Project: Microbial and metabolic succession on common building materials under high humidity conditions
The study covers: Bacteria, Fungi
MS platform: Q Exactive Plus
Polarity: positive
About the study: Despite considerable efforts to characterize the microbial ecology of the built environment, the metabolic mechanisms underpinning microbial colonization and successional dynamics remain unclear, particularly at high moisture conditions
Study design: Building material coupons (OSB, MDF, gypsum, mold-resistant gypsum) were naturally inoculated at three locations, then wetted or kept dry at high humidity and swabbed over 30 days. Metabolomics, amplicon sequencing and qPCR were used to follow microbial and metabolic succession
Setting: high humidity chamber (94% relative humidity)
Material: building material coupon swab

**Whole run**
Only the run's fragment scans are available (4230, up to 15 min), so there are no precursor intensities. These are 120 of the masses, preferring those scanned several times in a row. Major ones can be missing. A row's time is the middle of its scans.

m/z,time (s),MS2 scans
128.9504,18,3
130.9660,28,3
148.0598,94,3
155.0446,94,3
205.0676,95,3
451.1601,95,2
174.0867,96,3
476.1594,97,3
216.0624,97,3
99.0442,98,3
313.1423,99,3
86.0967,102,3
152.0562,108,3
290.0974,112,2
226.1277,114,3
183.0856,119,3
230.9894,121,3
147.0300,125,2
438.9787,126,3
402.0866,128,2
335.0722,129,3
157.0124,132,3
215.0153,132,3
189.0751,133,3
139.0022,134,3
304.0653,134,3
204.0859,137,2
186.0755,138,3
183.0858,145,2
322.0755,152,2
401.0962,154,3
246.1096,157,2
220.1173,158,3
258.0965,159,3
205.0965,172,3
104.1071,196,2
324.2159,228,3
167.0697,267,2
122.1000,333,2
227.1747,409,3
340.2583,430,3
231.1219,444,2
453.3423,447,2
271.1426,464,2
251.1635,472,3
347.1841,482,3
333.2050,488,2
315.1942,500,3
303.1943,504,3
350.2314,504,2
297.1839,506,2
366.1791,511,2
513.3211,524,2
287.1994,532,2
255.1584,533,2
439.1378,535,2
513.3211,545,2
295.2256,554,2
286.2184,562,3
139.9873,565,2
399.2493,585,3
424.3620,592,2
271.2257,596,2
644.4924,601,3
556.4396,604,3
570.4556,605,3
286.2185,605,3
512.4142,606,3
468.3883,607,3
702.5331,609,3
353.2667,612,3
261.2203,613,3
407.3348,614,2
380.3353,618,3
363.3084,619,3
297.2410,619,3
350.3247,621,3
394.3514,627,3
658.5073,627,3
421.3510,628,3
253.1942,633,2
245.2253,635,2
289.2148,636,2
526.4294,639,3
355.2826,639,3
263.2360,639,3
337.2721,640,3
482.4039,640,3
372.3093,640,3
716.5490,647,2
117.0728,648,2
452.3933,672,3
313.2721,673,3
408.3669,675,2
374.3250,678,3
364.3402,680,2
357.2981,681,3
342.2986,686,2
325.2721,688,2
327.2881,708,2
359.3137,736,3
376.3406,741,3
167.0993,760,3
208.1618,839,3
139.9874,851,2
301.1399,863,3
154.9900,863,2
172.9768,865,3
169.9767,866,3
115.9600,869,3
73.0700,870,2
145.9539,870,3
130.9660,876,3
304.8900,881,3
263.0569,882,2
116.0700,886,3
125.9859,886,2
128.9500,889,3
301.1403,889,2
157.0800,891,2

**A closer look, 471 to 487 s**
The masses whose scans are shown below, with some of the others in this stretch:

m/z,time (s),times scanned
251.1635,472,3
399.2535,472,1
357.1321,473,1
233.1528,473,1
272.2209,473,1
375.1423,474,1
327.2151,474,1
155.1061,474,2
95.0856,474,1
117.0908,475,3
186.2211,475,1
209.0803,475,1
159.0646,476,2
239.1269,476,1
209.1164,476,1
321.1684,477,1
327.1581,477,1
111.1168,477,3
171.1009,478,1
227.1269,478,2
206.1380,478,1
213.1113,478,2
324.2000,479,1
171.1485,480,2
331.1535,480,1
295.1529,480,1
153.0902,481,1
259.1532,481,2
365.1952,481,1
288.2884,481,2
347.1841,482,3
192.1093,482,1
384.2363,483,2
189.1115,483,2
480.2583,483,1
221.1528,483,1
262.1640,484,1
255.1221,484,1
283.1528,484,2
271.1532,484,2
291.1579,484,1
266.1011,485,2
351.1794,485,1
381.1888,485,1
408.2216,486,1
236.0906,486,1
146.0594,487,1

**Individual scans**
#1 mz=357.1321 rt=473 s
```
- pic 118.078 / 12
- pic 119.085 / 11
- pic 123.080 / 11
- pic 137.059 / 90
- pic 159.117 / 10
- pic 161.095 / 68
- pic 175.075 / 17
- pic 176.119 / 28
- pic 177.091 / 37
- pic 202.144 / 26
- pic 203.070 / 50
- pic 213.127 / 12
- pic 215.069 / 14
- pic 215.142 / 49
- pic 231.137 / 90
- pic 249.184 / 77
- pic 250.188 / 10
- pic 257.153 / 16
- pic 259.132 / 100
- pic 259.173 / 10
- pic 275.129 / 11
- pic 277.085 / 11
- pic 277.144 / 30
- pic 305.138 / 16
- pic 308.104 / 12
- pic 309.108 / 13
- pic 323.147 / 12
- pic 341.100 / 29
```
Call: Best ion formula, uncertain: C20H21O6+.

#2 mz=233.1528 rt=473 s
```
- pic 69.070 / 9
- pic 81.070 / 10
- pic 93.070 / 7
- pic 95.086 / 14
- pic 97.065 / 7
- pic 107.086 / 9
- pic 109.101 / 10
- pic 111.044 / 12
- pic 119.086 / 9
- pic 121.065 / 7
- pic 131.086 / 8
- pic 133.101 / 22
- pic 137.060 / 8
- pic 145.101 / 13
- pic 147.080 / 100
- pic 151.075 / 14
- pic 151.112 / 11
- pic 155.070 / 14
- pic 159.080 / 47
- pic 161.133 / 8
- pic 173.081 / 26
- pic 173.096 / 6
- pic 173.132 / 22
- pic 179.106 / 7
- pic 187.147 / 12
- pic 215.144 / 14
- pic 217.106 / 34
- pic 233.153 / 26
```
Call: Assigned product ions: 159.080 C11H11O+, 147.080 C10H11O+, 133.101 C10H13+. Composition C15H21O2+; not identified further.

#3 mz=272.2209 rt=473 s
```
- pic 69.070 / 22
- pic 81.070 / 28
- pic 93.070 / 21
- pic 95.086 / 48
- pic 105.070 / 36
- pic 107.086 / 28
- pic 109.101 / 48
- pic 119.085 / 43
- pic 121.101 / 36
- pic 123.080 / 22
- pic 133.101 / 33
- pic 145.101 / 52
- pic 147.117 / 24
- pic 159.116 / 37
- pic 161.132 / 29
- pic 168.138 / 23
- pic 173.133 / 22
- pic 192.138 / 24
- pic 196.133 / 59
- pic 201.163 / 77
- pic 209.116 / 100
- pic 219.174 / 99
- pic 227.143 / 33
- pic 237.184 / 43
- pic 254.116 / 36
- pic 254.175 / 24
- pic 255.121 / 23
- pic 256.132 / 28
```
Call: Losses from the precursor: H2O + NH3 to 237.184. Assigned ions: 219.174 C15H23O+, 201.163 C15H21+. Best ion formula, uncertain: C15H30NO3+. Likely class: Prenol lipids.

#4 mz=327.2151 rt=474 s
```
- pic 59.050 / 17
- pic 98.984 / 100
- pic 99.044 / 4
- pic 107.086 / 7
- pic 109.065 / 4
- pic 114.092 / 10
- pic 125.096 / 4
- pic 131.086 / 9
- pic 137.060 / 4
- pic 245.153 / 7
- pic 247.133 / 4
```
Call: Best ion formula, uncertain: C18H31O5+. This ion alone may not settle the call. Some main peaks are unassigned, so the spectrum may be mixed.

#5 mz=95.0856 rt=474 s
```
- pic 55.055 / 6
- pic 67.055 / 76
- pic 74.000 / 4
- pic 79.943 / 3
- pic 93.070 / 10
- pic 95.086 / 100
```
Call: Composition C7H11+; not identified further.

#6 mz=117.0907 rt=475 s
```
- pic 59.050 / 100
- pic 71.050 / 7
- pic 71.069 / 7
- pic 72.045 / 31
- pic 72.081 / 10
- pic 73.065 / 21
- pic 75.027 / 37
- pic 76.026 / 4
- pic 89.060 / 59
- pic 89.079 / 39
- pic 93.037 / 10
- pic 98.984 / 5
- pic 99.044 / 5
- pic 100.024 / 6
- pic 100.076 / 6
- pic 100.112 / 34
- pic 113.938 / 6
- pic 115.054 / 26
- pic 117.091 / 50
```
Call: Fragments: 89.060 C4H9O2+, 73.065 C4H9O+, 59.050 C3H7O+. Composition C6H13O2+; not identified further.

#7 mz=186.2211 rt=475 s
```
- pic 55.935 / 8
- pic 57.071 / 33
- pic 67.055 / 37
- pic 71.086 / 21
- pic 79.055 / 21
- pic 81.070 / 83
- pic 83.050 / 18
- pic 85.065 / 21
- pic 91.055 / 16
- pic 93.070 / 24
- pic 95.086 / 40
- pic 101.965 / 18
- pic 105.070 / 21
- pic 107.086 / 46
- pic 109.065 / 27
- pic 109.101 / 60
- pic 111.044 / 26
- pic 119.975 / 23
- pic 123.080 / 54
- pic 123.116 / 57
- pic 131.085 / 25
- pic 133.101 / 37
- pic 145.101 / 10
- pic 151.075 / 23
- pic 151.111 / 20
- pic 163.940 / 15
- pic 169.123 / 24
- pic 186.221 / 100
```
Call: Composition C12H28N+; not identified further. Some main peaks are unassigned, so the spectrum may be mixed.

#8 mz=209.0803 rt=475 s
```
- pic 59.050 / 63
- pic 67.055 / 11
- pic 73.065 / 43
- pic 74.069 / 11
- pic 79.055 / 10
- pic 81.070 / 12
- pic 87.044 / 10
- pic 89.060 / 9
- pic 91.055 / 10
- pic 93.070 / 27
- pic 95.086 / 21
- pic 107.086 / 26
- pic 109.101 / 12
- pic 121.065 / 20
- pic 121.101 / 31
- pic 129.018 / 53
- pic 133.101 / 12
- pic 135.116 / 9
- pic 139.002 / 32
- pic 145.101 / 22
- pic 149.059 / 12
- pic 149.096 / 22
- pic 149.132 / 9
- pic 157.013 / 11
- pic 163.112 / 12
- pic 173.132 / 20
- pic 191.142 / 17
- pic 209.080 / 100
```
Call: Assigned ions: 129.018 C5H5O4+, 121.101 C9H13+, 73.065 C4H9O+, 59.050 C3H7O+. Composition C11H13O4+; not identified further.

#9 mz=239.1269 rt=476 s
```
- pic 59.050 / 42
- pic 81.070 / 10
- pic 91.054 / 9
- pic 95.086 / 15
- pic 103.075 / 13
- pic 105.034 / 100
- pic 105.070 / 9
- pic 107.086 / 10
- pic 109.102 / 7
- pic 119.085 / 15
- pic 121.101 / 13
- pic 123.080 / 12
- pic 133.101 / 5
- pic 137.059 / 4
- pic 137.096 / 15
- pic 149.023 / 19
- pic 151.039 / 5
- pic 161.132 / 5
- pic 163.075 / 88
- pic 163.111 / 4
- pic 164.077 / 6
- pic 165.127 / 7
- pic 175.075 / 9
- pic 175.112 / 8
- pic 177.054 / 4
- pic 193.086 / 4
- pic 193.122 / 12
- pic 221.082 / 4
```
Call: Ion C13H19O4+, likely [M+H]+ of C13H18O4; structure open.

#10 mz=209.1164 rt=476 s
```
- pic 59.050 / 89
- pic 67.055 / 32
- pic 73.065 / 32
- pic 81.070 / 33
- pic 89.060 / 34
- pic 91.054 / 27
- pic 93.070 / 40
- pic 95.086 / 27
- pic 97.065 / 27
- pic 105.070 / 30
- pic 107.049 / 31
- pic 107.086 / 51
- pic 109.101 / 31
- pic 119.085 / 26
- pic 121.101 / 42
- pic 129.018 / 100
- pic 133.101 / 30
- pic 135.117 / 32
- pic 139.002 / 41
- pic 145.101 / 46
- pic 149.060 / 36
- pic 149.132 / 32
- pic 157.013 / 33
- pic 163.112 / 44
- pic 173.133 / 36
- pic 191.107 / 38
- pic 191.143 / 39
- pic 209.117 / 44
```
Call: Losses from the precursor: H2O to 191.107, CH2O2 to 163.112, CH2O2 + H2O to 145.101, C2H2O3 to 135.117. Fragment formulas: 145.101 C11H13+, 107.086 C8H11+, 59.050 C3H7O+. Ion C12H17O3+, likely [M+H]+ of C12H16O3; structure open.

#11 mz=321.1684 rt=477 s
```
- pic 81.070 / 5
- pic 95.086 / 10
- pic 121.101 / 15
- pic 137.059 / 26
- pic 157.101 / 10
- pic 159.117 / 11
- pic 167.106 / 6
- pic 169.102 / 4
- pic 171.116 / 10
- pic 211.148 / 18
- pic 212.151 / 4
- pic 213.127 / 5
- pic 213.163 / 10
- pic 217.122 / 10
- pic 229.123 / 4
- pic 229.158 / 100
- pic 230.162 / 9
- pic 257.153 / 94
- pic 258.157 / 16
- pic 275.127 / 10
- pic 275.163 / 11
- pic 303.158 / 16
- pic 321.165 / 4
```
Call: Peaks explained: 257.153 C17H21O2+, 229.158 C16H21O+, 137.059 C8H9O2+. Ion C18H25O5+, likely [M+H]+ of C18H24O5; structure open.

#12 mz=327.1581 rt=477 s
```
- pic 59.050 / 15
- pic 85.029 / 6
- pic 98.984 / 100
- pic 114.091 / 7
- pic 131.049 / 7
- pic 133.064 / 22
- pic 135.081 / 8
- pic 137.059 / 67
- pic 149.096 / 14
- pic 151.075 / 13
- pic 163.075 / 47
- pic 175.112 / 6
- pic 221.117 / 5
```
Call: Composition C20H23O4+; not identified further.

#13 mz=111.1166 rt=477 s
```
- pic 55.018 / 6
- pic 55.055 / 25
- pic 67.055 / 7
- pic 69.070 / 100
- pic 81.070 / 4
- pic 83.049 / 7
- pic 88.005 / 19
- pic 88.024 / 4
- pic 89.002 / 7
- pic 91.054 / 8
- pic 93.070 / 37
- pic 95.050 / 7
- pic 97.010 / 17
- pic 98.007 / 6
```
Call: Composition C8H15+; not identified further.

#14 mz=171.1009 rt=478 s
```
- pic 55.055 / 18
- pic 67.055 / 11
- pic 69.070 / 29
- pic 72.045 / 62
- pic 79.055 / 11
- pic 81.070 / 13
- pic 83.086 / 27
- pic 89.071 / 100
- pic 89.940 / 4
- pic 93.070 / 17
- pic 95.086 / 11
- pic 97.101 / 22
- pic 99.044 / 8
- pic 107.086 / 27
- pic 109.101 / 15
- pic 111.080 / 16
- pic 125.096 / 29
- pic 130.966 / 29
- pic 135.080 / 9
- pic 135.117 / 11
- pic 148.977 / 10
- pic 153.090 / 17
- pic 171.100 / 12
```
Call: Losses from the precursor: H2O to 153.090, CH2O2 to 125.096, CH2O2 + H2O to 107.086, C2H2O3 to 97.101. Ion C9H15O3+, likely [M+H]+ of C9H14O3; structure open.

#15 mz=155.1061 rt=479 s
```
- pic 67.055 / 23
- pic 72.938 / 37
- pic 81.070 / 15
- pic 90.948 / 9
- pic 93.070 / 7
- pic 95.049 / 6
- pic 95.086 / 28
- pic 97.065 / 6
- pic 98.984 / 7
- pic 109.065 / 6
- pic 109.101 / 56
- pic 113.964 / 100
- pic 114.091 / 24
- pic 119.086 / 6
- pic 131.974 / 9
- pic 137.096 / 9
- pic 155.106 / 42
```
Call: Losses from the precursor: CH2O2 to 109.101, C2H4O2 to 95.086. Peaks explained: 109.101 C8H13+, 95.086 C7H11+, 67.055 C5H7+. Ion C9H15O2+, likely [M+H]+ of C9H14O2; structure open.

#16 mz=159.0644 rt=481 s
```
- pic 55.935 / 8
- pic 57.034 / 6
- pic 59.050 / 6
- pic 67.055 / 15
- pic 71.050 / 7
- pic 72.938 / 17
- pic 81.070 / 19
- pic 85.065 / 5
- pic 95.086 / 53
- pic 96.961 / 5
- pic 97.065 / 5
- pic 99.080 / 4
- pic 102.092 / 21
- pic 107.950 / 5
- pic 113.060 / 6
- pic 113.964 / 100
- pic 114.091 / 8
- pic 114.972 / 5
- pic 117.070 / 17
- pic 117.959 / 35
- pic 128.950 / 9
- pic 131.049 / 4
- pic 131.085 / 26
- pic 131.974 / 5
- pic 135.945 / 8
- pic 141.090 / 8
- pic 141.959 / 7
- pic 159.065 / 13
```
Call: Composition C7H11O4+; not identified further. This scan alone may not settle the call.

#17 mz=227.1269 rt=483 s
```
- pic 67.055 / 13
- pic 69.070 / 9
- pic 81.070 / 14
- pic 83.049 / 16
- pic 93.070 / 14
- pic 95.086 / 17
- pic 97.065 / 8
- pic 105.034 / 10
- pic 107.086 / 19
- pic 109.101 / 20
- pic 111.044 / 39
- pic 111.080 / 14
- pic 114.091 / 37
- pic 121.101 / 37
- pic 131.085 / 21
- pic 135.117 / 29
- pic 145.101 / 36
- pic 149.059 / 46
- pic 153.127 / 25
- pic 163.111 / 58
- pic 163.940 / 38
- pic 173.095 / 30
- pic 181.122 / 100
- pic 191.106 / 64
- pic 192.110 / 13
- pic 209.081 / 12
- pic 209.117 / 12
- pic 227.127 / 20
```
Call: Assigned ions: 191.106 C12H15O2+, 181.122 C11H17O2+, 163.111 C11H15O+. Composition C12H19O4+; not identified further. May be an in-source fragment.

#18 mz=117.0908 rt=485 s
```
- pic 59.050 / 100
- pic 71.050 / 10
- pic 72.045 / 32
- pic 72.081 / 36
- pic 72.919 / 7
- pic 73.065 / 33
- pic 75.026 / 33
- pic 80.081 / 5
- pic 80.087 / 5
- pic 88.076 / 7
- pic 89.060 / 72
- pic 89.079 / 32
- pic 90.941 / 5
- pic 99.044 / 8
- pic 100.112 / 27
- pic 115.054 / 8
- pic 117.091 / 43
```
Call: Losses from the precursor: C2H4 to 89.060, C2H6O to 71.050. Best ion formula, uncertain: C6H13O2+.

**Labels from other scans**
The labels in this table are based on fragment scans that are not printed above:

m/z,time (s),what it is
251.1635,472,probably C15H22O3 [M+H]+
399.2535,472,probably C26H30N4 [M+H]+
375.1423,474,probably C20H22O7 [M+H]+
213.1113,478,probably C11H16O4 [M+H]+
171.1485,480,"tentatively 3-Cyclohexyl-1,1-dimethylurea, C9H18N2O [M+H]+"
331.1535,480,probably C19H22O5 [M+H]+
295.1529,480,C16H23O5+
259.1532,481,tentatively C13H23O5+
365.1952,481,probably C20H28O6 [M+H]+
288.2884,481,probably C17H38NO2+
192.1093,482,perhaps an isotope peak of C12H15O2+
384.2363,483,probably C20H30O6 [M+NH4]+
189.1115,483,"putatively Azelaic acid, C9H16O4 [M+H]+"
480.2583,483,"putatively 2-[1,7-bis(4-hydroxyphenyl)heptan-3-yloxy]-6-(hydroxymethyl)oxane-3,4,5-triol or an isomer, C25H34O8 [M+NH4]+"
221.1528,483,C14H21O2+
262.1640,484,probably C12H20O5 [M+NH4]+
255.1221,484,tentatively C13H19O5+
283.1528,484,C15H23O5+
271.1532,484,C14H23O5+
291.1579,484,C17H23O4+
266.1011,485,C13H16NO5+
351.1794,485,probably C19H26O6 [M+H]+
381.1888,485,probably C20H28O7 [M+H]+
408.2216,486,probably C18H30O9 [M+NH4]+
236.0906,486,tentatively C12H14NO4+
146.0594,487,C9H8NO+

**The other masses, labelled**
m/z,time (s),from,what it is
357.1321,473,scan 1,tentatively C20H21O6+
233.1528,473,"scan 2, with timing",probably [M+H-H2O]+ of the molecule that gives 251.1635 (C15H22O3)
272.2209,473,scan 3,tentatively C15H30NO3+
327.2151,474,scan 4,tentatively C18H31O5+ (the spectrum may be mixed)
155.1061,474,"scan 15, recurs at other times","probably C9H14O2 [M+H]+ (perhaps background, or a peak's tail)"
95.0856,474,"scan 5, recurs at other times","C7H11+ (perhaps background, or a peak's tail)"
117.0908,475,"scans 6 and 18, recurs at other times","C6H13O2+ (perhaps background, or a peak's tail)"
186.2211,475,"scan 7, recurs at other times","probably C12H28N+ (the spectrum may be mixed) (perhaps background, or a peak's tail)"
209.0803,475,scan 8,C11H13O4+
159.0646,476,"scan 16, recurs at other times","probably C7H11O4+ (perhaps background, or a peak's tail)"
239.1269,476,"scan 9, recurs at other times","probably C13H18O4 [M+H]+ (perhaps background, or a peak's tail)"
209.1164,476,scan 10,probably C12H16O3 [M+H]+
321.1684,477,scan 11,probably C18H24O5 [M+H]+
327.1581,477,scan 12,C20H23O4+
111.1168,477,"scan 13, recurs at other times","C8H15+ (perhaps background, or a peak's tail)"
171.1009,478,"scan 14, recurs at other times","probably C9H14O3 [M+H]+ (perhaps background, or a peak's tail)"
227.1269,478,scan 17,C12H19O4+
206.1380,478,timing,probably [M+NH4]+ of the molecule that gives 189.1115 (putatively Azelaic acid)
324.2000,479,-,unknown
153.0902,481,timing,probably [M+H-2H2O]+ of the molecule that gives 189.1115 (putatively Azelaic acid)
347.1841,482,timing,probably [M+H-H2O]+ of the molecule that gives 365.1952 (C20H28O6)

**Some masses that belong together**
- At 472 s, 2 masses probably come from one molecule, C15H22O3: 251.1635 [M+H]+ and 233.1528 [M+H-H2O]+.
- At 481 s, 2 masses probably come from one molecule, C20H28O6: 365.1952 [M+H]+ and 347.1841 [M+H-H2O]+.
- At 483 s, 3 masses probably come from one molecule, putatively Azelaic acid (C9H16O4): 189.1115 [M+H]+, 206.1380 [M+NH4]+ and 153.0902 [M+H-2H2O]+.